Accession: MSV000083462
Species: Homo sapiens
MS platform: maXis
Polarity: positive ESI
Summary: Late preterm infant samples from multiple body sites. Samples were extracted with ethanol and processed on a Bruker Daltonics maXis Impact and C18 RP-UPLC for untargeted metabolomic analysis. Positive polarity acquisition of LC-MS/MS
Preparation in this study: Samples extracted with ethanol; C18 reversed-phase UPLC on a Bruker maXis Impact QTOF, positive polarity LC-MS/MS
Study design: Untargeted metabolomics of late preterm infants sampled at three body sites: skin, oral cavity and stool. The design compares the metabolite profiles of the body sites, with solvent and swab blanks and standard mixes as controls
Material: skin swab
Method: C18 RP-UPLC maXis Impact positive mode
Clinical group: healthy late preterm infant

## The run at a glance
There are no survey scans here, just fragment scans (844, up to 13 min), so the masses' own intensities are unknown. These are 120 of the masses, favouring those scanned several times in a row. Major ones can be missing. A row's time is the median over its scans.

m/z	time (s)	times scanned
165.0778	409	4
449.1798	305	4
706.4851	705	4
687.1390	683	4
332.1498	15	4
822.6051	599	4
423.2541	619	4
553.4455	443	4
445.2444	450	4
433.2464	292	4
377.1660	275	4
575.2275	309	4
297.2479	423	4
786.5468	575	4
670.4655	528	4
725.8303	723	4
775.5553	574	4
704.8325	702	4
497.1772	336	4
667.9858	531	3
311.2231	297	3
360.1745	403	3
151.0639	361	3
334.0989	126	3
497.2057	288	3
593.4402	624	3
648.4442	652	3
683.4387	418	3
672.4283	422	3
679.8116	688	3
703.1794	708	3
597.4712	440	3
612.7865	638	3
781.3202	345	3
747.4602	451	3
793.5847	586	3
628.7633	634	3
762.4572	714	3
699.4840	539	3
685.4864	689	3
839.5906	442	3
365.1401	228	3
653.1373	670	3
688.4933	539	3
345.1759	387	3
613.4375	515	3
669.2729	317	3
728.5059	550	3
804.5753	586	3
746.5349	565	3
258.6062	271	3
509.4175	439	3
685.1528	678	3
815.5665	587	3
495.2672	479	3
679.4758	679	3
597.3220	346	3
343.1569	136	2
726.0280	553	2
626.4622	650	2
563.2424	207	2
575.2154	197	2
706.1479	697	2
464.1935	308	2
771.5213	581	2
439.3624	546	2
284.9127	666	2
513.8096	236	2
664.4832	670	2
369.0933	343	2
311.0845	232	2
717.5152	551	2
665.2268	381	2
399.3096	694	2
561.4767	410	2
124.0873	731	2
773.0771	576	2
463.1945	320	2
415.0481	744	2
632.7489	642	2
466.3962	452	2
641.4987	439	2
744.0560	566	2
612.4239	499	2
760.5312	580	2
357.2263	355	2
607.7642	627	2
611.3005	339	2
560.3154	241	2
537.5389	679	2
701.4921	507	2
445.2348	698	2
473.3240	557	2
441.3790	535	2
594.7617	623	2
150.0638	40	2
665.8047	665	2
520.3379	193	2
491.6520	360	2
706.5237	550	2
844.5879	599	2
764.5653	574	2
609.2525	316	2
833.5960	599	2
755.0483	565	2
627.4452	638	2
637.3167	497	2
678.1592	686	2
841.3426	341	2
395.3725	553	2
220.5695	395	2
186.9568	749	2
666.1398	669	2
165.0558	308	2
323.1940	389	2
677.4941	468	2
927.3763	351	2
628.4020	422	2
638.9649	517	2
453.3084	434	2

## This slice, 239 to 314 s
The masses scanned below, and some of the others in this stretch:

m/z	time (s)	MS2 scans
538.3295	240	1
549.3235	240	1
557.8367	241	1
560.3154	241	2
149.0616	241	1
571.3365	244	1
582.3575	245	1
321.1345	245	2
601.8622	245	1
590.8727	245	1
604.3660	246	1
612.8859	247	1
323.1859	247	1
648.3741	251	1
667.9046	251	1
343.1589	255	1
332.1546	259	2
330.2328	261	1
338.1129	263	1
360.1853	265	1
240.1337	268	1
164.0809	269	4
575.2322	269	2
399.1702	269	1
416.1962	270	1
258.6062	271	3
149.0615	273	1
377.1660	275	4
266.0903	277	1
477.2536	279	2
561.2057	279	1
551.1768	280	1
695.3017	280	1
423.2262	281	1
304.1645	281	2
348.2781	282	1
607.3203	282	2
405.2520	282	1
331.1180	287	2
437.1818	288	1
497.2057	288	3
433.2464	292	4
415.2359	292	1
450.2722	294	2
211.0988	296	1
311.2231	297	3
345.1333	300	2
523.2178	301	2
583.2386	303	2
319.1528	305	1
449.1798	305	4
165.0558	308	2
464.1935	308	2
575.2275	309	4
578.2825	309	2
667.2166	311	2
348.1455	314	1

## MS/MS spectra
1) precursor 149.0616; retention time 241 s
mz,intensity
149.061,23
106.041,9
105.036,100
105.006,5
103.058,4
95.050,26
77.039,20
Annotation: Best ion formula, uncertain: C9H9O2+. This scan alone may not settle the call.
Assigned peaks: 77.039 C6H5+ loss of C3H4O2 | 95.050 C6H7O+ loss of C3H2O | 105.036 C7H5O+ loss of C2H4O | 149.061 C9H9O2+ (precursor)
Possible structures (probability): 2-Hydroxyethyl benzoate, O=C(OCCO)c1ccccc1 as [M+H-H2O]+: 0.15 | Vinyl benzoate, C=COC(=O)c1ccccc1 as [M+H]+: 0.10 | other: 0.75

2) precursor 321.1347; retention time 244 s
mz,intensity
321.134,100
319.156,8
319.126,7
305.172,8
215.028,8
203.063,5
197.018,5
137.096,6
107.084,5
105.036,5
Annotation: Best ion formula, uncertain: C17H21O6+. This scan alone may not settle the call.

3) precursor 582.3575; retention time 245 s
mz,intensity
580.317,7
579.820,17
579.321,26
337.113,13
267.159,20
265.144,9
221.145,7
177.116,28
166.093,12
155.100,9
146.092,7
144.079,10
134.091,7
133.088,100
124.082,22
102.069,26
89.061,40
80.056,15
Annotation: Best ion formula, uncertain: C38H48NO4+. Another ion of the same compound would help confirm this.
Assigned peaks: 265.144 C15H21O4+ | 267.159 C15H23O4+

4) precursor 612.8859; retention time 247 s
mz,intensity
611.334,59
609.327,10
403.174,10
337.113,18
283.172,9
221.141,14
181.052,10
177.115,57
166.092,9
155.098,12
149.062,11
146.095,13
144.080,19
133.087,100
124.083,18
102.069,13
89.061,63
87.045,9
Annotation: Fragments with one fitting formula: 89.061 C4H9O2+, 87.045 C4H7O2+.

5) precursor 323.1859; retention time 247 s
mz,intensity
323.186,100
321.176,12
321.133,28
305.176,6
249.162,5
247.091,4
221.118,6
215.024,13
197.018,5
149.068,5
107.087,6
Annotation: Best ion formula, uncertain: C18H27O5+. This scan alone may not settle the call.

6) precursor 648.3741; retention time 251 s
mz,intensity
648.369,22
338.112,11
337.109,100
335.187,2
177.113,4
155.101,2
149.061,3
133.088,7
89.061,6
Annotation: Fragments with one fitting formula: 89.061 C4H9O2+. Formula candidates: C35H54NO10+ 0.15.

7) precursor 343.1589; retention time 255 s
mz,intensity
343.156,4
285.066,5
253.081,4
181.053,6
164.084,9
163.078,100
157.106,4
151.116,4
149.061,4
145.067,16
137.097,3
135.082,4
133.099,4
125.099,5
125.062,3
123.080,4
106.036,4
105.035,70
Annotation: Best ion formula, uncertain: C18H20FN4O2+. This scan alone may not settle the call.
Assigned peaks: 123.080 C8H11O+ | 343.156 C18H20FN4O2+ (precursor)

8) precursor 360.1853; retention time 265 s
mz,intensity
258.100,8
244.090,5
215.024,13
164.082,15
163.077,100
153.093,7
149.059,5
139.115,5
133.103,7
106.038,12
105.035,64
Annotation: Best ion formula, uncertain: C20H26NO5+. Another ion of the same compound would help confirm this.
Assigned peaks: 105.035 C7H5O+ | 133.103 C10H13+ | 149.059 C9H9O2+ | 153.093 C9H13O2+ | 163.077 C10H11O2+

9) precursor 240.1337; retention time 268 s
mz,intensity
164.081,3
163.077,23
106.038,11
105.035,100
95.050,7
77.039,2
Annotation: Formula candidates: C11H18N3O3+ 0.74. Top candidate: [M+H]+ of C11H17N3O3. If C11H18N3O3+: peaks explained: 163.077 C10H11O2+, 105.035 C7H5O+, 95.050 C6H7O+.

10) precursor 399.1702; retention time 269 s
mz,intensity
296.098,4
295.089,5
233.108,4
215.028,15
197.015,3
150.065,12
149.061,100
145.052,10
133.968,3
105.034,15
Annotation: Ion C19H27O9+, likely [M+H]+ of C19H26O9; structure open. Class: Benzene and substituted derivatives.
Assigned peaks: 105.034 C7H5O+ | 149.061 C9H9O2+
Possible structures for C19H26O9 [M+H]+ (probability): O=C(O)CCC(=O)OCCOCCOCCOCCOC(=O)c1ccccc1 (in silico): 0.20 | other: 0.80

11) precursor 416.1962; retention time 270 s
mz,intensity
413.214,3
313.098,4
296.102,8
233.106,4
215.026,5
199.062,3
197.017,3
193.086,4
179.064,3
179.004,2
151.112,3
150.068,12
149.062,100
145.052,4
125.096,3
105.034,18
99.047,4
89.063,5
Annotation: Elutes with scan 10, and the two masses fit one molecule, C19H26O9, as [M+H]+ there and [M+NH4]+ here. So this ion is probably C19H30NO9+.

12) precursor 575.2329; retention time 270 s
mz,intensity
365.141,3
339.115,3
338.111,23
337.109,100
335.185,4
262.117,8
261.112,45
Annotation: Best ion formula, uncertain: C31H36NaO9+.

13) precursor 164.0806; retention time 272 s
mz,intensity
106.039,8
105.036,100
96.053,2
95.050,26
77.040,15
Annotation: Best ion formula, uncertain: C10H11O2+. The selected precursor is its M+1 isotope peak.

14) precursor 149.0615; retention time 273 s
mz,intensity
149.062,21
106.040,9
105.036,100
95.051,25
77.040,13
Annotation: Ion formula C9H9O2+; adduct and structure open. This scan alone may not settle the call. Much of the strong signal is not assigned to this ion.

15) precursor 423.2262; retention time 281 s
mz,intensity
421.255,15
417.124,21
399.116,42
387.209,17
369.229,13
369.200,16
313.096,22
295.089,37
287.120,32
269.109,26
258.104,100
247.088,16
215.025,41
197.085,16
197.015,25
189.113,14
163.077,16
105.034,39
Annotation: Precursor loses 2 H2O to 387.209.

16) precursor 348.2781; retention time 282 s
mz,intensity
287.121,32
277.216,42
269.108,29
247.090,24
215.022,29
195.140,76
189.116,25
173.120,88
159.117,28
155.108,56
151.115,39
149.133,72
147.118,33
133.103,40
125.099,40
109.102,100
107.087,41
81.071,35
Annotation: Best ion formula, uncertain: C18H38NO5+.
Assigned peaks: 81.071 C6H9+ | 107.087 C8H11+ | 109.102 C8H13+ | 133.103 C10H13+ | 147.118 C11H15+ | 149.133 C11H17+ | 155.108 C9H15O2+ | 159.117 C12H15+ | 277.216 C18H29O2+

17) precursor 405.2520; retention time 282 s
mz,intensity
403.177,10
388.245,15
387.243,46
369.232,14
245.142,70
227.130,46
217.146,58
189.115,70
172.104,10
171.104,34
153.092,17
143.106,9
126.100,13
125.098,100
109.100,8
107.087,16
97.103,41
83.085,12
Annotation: Best ion formula, uncertain: C20H37O8+.
Assigned peaks: 83.085 C6H11+ | 97.103 C7H13+ | 107.087 C8H11+ | 109.100 C8H13+ | 125.098 C8H13O+ | 143.106 C8H15O2+ | 153.092 C9H13O2+ | 189.115 C9H17O4+ | 217.146 C11H21O4+ | 227.130 C12H19O4+ | 369.232 C20H33O6+ loss of 2 H2O

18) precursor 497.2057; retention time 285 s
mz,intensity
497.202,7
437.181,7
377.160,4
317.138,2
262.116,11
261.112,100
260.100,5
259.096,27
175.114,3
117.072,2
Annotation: Best ion formula, uncertain: C22H34NaO11+. This scan alone may not settle the call.

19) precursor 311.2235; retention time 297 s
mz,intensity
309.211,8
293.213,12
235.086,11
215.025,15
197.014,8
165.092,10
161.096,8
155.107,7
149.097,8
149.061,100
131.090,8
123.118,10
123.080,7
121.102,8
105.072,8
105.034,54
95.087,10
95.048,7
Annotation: Likely Sterebin A, CC(=O)C=CC1C(C)(O)C(O)C(O)C2C(C)(C)CCCC21C (C18H30O4, [M+H]+). This scan alone may not settle the call.
Assigned peaks: 95.048 C6H7O+ | 95.087 C7H11+ | 105.034 C7H5O+ | 105.072 C8H9+ | 121.102 C9H13+ | 123.080 C8H11O+ | 123.118 C9H15+ | 149.061 C9H9O2+ | 149.097 C10H13O+ | 155.107 C9H15O2+ | 161.096 C11H13O+ | 165.092 C10H13O2+ | 293.213 C18H29O3+ loss of H2O
Possible structures for C18H30O4 [M+H]+ (probability): Sterebin A, CC(=O)C=CC1C(C)(O)C(O)C(O)C2C(C)(C)CCCC21C: 0.72 | other: 0.28

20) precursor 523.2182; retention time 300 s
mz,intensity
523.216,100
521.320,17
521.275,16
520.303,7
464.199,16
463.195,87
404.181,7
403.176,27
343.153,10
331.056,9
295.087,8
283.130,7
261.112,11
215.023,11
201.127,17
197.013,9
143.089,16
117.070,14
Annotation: Best ion formula, uncertain: C24H36NaO11+. This scan alone may not settle the call.
Assigned peaks: 117.070 C9H9+ | 283.130 C16H20NaO3+ | 343.153 C18H24NaO5+ | 463.195 C22H32NaO9+ loss of C2H4O2 | 523.216 C24H36NaO11+ (precursor)

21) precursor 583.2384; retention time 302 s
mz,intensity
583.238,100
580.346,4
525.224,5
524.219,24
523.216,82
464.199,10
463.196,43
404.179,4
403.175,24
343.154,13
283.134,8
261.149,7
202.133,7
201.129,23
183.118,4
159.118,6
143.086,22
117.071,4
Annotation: Best ion formula, uncertain: C26H40NaO13+. This scan alone may not settle the call.
Assigned peaks: 117.071 C9H9+ | 143.086 C11H11+ | 159.118 C12H15+ | 183.118 C14H15+ | 201.129 C14H17O+ | 343.154 C18H24NaO5+ | 403.175 C20H28NaO7+ | 523.216 C24H36NaO11+ loss of C2H4O2 | 583.238 C26H40NaO13+ (precursor)

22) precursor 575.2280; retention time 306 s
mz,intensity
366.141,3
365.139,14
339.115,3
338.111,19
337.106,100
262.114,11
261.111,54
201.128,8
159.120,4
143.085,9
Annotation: Best ion formula, uncertain: C31H36NaO9+.
Assigned peaks: 201.128 C14H17O+

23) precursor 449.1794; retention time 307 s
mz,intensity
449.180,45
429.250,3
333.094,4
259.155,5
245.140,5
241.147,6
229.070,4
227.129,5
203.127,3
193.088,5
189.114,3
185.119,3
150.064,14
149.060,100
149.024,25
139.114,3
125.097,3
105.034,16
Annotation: Best ion formula, uncertain: C21H30NaO9+. This scan alone may not settle the call.
Assigned peaks: 105.034 C7H5O+ | 149.024 C8H5O3+ | 149.060 C9H9O2+ | 193.088 C11H13O3+ | 227.129 C12H19O4+ | 245.140 C12H21O5+ | 259.155 C13H23O5+ | 333.094 C15H18NaO7+ | 449.180 C21H30NaO9+ (precursor)

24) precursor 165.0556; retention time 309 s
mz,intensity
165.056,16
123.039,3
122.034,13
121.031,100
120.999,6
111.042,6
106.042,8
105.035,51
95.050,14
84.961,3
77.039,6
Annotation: Ion formula C9H9O3+; adduct and structure open. Much of the strong signal is not assigned to this ion.

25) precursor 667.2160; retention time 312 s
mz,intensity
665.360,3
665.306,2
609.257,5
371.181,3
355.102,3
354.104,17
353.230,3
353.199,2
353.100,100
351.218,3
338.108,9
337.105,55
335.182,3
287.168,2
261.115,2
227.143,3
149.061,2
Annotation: Formula candidates: C38H35O11+ 0.30.

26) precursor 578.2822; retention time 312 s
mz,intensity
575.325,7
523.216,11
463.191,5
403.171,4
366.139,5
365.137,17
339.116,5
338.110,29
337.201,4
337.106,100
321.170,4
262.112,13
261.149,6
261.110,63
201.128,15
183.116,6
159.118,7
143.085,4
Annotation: Best ion formula, uncertain: C26H44NO13+. This scan alone may not settle the call.

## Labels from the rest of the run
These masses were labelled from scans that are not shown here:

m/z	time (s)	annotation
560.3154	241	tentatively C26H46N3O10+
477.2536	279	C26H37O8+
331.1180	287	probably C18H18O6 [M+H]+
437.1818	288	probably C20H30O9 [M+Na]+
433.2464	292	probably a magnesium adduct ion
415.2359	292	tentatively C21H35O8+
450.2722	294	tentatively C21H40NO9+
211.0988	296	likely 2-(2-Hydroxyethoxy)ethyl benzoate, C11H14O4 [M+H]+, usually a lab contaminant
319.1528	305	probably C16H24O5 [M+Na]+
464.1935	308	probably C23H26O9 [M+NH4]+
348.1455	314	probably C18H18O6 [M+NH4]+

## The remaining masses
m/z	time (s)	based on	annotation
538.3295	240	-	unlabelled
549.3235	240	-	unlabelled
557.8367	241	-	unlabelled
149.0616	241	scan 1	tentatively C9H9O2+
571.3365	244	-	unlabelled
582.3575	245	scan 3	tentatively C38H48NO4+
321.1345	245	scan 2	tentatively C17H21O6+
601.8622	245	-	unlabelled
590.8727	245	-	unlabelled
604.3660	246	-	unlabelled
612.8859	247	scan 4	unlabelled
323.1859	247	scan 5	tentatively C18H27O5+
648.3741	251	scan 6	unlabelled
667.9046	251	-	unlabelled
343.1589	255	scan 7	tentatively C18H20FN4O2+
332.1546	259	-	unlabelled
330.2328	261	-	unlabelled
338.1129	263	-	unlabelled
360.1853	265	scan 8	tentatively C20H26NO5+
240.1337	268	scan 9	unlabelled
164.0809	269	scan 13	perhaps an isotope peak of C10H11O2+
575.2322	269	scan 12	tentatively C31H36NaO9+
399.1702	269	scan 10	probably C19H26O9 [M+H]+
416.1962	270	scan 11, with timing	probably [M+NH4]+ of the molecule that gives 399.1702 (C19H26O9)
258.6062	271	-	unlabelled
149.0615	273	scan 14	probably C9H9O2+ (the spectrum may be mixed)
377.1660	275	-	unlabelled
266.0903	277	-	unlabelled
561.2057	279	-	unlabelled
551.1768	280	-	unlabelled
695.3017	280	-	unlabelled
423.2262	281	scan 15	unlabelled
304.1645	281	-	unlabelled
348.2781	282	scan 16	tentatively C18H38NO5+
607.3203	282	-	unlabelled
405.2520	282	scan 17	tentatively C20H37O8+
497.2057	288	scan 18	tentatively C22H34NaO11+
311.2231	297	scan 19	likely Sterebin A, C18H30O4 [M+H]+
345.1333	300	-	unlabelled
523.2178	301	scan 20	tentatively C24H36NaO11+
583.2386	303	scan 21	tentatively C26H40NaO13+
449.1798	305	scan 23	tentatively C21H30NaO9+
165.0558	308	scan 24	probably C9H9O3+ (the spectrum may be mixed)
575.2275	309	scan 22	tentatively C31H36NaO9+
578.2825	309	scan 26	tentatively C26H44NO13+
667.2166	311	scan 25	unlabelled

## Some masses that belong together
- At 269 s, 2 masses probably come from one molecule, C19H26O9: 399.1702 [M+H]+ and 416.1962 [M+NH4]+.